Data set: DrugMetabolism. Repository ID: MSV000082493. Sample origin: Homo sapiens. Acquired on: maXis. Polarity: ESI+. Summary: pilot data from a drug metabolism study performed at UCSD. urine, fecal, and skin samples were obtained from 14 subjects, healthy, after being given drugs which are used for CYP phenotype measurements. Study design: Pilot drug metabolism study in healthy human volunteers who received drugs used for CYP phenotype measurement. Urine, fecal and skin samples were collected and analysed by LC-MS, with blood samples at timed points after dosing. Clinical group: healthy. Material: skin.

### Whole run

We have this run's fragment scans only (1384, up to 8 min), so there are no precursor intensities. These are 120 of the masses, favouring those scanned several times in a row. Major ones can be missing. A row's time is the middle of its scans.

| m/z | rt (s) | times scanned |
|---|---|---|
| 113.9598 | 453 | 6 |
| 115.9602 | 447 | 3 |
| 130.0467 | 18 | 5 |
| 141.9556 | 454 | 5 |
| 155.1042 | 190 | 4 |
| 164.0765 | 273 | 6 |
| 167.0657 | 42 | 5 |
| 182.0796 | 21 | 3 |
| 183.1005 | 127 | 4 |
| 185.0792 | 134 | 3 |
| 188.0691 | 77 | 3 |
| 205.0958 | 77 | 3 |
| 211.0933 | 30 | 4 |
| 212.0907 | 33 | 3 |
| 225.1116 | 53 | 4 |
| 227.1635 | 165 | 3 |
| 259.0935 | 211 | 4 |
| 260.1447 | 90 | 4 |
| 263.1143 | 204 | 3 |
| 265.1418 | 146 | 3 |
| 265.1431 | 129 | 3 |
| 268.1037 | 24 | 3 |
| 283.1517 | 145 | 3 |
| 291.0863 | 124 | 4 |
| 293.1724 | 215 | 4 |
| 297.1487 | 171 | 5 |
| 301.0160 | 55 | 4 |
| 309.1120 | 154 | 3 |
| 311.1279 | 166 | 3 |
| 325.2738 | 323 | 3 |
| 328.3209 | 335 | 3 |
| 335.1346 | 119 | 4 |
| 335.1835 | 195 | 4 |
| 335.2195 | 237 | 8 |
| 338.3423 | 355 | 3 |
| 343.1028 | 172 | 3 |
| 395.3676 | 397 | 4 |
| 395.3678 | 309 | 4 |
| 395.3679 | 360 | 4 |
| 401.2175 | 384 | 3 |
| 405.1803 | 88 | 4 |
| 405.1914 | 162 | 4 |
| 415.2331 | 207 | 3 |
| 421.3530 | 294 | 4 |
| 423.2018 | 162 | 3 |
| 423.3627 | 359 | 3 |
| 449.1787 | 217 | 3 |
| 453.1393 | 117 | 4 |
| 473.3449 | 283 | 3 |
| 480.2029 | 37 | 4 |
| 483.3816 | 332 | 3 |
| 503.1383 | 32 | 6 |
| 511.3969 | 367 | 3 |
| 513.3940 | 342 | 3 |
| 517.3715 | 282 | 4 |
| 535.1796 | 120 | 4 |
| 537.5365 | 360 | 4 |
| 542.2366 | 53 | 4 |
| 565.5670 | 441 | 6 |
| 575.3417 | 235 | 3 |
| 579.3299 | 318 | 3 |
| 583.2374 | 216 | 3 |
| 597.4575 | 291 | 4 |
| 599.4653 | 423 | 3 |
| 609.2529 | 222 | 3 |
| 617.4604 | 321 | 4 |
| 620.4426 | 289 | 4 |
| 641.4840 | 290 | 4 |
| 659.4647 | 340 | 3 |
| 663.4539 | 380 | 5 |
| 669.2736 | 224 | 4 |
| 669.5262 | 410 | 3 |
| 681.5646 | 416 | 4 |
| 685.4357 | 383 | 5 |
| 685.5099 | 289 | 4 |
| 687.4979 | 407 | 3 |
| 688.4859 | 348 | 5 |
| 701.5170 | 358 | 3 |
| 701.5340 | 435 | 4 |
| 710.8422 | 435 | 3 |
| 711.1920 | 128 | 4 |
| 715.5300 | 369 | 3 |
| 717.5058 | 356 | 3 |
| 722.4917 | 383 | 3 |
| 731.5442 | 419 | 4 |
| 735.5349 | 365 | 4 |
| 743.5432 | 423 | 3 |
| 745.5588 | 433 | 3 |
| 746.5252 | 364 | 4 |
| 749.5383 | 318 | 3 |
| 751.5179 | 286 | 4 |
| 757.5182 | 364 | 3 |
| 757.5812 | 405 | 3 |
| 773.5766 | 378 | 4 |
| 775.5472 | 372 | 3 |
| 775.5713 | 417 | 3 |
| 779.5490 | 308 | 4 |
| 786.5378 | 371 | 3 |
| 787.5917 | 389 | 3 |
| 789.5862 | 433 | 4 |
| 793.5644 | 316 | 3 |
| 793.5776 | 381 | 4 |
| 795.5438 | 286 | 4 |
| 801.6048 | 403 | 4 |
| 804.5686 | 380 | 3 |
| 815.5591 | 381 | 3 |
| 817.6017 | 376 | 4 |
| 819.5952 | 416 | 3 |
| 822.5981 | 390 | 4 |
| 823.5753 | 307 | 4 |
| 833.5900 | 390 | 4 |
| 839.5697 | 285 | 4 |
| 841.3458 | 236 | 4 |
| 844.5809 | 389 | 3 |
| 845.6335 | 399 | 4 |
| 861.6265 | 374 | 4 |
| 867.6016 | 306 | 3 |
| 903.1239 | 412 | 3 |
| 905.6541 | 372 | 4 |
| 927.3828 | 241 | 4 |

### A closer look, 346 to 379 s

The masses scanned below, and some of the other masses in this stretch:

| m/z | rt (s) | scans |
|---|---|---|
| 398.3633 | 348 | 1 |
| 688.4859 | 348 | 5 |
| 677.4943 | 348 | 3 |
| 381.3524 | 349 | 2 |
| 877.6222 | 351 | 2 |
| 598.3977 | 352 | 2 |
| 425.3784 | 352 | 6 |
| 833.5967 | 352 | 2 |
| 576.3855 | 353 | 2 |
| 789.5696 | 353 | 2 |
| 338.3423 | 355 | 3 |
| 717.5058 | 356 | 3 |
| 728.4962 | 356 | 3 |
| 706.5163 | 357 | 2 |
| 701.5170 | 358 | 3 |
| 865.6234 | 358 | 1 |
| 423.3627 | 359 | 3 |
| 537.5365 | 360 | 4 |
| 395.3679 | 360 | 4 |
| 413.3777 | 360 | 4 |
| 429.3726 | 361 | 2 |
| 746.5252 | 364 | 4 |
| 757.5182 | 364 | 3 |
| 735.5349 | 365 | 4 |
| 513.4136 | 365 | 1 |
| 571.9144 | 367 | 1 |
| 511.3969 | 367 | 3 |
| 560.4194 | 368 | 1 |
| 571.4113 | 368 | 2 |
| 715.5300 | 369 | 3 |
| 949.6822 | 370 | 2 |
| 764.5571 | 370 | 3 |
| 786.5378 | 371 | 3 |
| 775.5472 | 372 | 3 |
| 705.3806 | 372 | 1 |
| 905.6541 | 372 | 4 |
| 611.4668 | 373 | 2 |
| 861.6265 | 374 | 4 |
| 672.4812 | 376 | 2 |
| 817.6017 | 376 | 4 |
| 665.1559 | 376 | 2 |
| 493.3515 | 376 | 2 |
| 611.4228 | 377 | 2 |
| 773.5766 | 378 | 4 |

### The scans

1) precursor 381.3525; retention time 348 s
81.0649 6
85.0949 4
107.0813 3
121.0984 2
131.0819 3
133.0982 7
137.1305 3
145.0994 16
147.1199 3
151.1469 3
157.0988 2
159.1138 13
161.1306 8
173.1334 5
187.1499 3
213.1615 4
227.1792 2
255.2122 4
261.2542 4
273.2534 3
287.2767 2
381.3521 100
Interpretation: Best ion formula, uncertain: C28H45+. This scan alone may not settle the call.
Peak formulas, by exact mass:
  137.1305 C10H17+
  145.0994 C11H13+
  151.1469 C11H19+
  157.0988 C12H13+
  161.1306 C12H17+
  173.1334 C13H17+
  213.1615 C16H21+
  227.1792 C17H23+
  255.2122 C19H27+
  261.2542 C19H33+
  381.3521 precursor

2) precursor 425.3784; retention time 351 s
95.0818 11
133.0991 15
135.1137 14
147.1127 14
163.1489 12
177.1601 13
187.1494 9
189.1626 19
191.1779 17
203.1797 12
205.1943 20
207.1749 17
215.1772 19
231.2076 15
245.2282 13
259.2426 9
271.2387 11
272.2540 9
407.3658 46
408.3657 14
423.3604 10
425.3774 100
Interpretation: Ion formula C30H49O+; adduct and structure open.
Peak formulas, by exact mass:
  133.0991 C10H13+
  163.1489 C12H19+
  189.1626 C14H21+
  191.1779 C14H23+
  203.1797 C15H23+
  205.1943 C15H25+
  207.1749 C14H23O+
  215.1772 C16H23+
  231.2076 C17H27+
  259.2426 C19H31+
  271.2387 C20H31+
  407.3658 C30H47+ loss of H2O
  425.3774 precursor

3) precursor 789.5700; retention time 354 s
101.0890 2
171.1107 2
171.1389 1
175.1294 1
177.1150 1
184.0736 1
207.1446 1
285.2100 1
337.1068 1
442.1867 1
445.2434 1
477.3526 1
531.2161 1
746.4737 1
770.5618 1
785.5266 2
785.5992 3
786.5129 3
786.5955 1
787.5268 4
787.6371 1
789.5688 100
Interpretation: Fragments with one fitting formula: 171.1389 C10H19O2+. Formula: undetermined. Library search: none.

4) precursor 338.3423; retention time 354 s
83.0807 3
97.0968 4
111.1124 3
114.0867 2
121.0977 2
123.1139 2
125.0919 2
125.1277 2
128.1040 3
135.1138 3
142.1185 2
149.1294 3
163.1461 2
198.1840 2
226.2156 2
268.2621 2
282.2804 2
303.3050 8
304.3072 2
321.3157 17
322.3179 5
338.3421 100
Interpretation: Ion formula C22H44NO+; adduct and structure open. This scan alone may not settle the call.

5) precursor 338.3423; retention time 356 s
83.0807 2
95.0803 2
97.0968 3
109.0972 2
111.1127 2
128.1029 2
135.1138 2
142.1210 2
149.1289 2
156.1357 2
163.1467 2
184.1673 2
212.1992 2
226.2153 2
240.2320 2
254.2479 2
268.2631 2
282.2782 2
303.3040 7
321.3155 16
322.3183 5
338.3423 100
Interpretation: Lipid FA 22:1 amide (C22H43NO, [M+H]+); chains and positions are not fixed.
Peak formulas, by exact mass:
  142.1210 C8H16NO+
  163.1467 C12H19+
  184.1673 C11H22NO+
  212.1992 C13H26NO+
  226.2153 C14H28NO+
  240.2320 C15H30NO+ loss of C7H14
  254.2479 C16H32NO+ loss of C6H12
  268.2631 C17H34NO+ loss of C5H10
  282.2782 C18H36NO+ loss of C4H8
  303.3040 C22H39+ loss of H2O + NH3
  321.3155 C22H41O+ loss of NH3
  338.3423 precursor

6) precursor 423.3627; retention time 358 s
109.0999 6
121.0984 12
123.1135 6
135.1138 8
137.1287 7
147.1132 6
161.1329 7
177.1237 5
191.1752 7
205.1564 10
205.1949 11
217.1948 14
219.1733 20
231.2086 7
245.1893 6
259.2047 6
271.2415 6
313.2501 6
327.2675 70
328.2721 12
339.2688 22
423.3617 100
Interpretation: Likely formula C30H46O ([M+H]+, ion C30H47O+).
Peak formulas, by exact mass:
  109.0999 C8H13+
  161.1329 C12H17+
  205.1564 C14H21O+
  205.1949 C15H25+
  217.1948 C16H25+
  219.1733 C15H23O+
  231.2086 C17H27+
  245.1893 C17H25O+
  259.2047 C18H27O+
  271.2415 C20H31+
  313.2501 C22H33O+
  327.2675 C23H35O+ loss of C7H12
  339.2688 C24H35O+ loss of C6H12
  423.3617 precursor

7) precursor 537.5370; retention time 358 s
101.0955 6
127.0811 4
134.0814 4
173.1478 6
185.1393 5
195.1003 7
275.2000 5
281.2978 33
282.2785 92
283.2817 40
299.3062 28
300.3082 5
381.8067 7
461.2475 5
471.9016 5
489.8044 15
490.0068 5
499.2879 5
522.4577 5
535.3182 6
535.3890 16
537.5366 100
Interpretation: [M+H]+ of C34H68N2O2; a weak lead is N-[2-(hexadecanoylamino)ethyl]hexadecanamide, CCCCCCCCCCCCCCCC(=O)NCCNC(=O)CCCCCCCCCCCCCCC or something close to it. Class: Fatty Acyls. This scan alone may not settle the call.
Peak formulas, by exact mass:
  101.0955 C6H13O+
  282.2785 C18H36NO+
  299.3062 C18H39N2O+
  537.5366 precursor

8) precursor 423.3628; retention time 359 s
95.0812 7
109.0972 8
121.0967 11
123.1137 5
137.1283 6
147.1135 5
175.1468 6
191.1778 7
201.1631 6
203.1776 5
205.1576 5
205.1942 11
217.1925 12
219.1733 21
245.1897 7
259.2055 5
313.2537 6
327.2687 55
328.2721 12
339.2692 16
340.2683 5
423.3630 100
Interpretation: Best ion formula, uncertain: C30H47O+.
Peak formulas, by exact mass:
  175.1468 C13H19+
  191.1778 C14H23+
  201.1631 C15H21+
  203.1776 C15H23+
  205.1576 C14H21O+
  205.1942 C15H25+
  217.1925 C16H25+
  219.1733 C15H23O+
  245.1897 C17H25O+
  259.2055 C18H27O+
  313.2537 C22H33O+
  327.2687 C23H35O+ loss of C7H12
  339.2692 C24H35O+ loss of C6H12
  423.3630 precursor

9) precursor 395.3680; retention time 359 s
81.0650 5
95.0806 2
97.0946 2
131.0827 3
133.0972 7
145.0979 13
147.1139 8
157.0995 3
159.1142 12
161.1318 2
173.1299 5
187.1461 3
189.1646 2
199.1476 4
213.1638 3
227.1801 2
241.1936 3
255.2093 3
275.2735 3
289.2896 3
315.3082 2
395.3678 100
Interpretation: Best ion formula, uncertain: C29H47+.

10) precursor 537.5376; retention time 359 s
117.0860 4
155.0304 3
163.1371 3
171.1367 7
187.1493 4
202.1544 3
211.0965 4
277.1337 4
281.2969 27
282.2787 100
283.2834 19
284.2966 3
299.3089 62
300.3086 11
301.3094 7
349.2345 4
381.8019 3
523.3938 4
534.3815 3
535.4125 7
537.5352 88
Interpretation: Ion formula C34H69N2O2+; adduct and structure open. This scan alone may not settle the call.

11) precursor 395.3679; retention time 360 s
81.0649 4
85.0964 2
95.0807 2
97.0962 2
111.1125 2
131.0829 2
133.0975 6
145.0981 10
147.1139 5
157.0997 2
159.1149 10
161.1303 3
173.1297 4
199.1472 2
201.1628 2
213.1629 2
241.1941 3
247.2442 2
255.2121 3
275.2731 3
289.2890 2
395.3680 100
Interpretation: Best ion formula, uncertain: C29H47+. This scan alone may not settle the call.

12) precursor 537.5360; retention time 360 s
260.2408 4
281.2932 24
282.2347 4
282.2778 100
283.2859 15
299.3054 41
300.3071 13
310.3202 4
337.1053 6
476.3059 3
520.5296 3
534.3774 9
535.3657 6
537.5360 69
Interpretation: [M+H]+ of C34H68N2O2; a weak lead is N-[2-(hexadecanoylamino)ethyl]hexadecanamide, CCCCCCCCCCCCCCCC(=O)NCCNC(=O)CCCCCCCCCCCCCCC or something close to it. Class: Fatty Acyls.
Peak formulas, by exact mass:
  281.2932 C18H37N2+
  282.2778 C18H36NO+
  299.3054 C18H39N2O+
  537.5360 precursor

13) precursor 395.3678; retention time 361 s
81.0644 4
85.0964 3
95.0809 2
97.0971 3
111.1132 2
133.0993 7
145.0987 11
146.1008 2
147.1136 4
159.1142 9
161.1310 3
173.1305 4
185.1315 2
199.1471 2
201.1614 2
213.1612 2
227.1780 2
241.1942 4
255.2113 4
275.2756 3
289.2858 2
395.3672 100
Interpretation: Best ion formula, uncertain: C29H47+. This scan alone may not settle the call.

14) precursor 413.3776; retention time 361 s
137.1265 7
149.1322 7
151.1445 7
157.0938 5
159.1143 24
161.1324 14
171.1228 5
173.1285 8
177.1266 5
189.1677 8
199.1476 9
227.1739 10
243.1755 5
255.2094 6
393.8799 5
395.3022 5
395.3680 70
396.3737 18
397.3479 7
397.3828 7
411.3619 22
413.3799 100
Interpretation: Ion formula C29H49O+; adduct and structure open. Class: Steroids and steroid derivatives.
Peak formulas, by exact mass:
  149.1322 C11H17+
  161.1324 C12H17+
  177.1266 C12H17O+
  199.1476 C15H19+
  243.1755 C17H23O+
  255.2094 C19H27+
  395.3680 C29H47+ loss of H2O
  397.3479 C28H45O+ loss of CH4
  413.3799 precursor

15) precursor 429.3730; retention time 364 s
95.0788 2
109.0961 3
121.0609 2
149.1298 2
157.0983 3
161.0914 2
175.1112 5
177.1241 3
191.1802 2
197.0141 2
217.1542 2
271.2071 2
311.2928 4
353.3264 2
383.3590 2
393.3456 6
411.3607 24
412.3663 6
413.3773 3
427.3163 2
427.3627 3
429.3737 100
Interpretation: Ion formula C29H49O2+; adduct and structure open.
Peak formulas, by exact mass:
  175.1112 C12H15O+
  191.1802 C14H23+
  271.2071 C19H27O+
  311.2928 C20H39O2+
  393.3456 C29H45+ loss of 2 H2O
  411.3607 C29H47O+ loss of H2O
  429.3737 precursor

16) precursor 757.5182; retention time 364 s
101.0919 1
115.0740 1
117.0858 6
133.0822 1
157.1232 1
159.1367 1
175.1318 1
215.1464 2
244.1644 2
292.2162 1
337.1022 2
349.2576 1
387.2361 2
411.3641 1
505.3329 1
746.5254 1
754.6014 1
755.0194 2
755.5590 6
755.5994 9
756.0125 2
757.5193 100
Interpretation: Fragments with one fitting formula: 157.1232 C9H17O2+. Formula: undetermined. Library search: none.

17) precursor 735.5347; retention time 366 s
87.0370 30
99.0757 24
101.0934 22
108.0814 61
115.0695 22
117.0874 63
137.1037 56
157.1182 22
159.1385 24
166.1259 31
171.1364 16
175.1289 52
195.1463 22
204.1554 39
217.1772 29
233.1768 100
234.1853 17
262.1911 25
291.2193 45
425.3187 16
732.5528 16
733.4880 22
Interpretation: Fragments with one fitting formula: 159.1385 C9H19O2+, 108.0814 C7H10N+. Formula: undetermined. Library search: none.

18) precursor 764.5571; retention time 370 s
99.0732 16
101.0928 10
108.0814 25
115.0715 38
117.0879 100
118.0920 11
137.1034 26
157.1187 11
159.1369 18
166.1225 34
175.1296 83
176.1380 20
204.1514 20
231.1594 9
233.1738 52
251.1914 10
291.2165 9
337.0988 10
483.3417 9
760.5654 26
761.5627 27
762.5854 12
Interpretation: Fragments with one fitting formula: 108.0814 C7H10N+. Formula: undetermined. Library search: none.

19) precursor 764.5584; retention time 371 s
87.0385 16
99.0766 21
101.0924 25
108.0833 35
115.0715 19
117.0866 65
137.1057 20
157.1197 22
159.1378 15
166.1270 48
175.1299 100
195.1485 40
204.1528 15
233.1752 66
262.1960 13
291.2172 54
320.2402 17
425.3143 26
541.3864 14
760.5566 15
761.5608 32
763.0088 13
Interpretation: Best ion formula, uncertain: C42H79NNaO9+. Another ion of the same compound would help confirm this. Some main peaks are unassigned, so the spectrum may be mixed.

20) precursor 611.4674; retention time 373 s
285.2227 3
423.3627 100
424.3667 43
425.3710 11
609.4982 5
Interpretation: Likely formula C39H62O5 ([M+H]+, ion C39H63O5+). Class: Prenol lipids.
Peak formulas, by exact mass:
  423.3627 C30H47O+

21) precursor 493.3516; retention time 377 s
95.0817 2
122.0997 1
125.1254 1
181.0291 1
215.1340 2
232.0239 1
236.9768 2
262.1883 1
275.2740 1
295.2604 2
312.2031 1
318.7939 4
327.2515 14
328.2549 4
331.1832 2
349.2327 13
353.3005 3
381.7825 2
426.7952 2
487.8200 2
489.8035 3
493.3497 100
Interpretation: Best ion formula, uncertain: C27H50NaO6+.
Peak formulas, by exact mass:
  275.2740 C20H35+
  349.2327 C19H34NaO4+
  493.3497 precursor

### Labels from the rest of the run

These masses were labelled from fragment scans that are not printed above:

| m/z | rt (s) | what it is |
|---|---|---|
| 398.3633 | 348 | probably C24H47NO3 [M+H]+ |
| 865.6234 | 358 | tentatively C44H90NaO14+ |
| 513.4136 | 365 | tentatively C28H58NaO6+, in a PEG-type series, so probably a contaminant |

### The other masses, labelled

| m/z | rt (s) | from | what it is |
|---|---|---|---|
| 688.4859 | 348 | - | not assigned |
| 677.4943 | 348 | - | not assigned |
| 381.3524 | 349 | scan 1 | tentatively C28H45+ |
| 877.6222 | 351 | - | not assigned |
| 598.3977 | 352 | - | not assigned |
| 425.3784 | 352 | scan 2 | C30H49O+ |
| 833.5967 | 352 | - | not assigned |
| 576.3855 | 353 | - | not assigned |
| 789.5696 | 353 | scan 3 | not assigned |
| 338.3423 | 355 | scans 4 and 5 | FA 22:1 amide, C22H43NO [M+H]+, usually a lab contaminant |
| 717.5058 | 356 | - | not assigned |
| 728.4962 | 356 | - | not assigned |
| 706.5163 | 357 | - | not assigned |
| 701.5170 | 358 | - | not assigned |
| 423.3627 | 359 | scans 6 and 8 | probably C30H46O [M+H]+ |
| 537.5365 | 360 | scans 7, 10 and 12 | tentatively N-[2-(hexadecanoylamino)ethyl]hexadecanamide or an isomer, C34H68N2O2 [M+H]+, usually a lab contaminant |
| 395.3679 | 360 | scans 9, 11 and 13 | tentatively C29H47+ |
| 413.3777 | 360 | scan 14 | C29H49O+ |
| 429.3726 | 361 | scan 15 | C29H49O2+ |
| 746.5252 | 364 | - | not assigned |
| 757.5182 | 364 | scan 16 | not assigned |
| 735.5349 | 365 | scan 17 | not assigned |
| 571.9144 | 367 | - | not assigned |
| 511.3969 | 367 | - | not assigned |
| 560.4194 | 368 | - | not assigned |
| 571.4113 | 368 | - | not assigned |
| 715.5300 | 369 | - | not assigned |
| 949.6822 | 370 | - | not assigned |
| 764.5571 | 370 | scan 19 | tentatively C42H79NNaO9+ (the spectrum may be mixed) |
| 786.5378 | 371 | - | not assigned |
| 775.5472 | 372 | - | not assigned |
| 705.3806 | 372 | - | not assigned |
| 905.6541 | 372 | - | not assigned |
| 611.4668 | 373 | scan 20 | probably C39H62O5 [M+H]+ |
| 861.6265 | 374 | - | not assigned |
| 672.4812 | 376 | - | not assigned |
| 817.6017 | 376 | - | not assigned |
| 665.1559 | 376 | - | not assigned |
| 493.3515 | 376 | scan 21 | tentatively C27H50NaO6+ |
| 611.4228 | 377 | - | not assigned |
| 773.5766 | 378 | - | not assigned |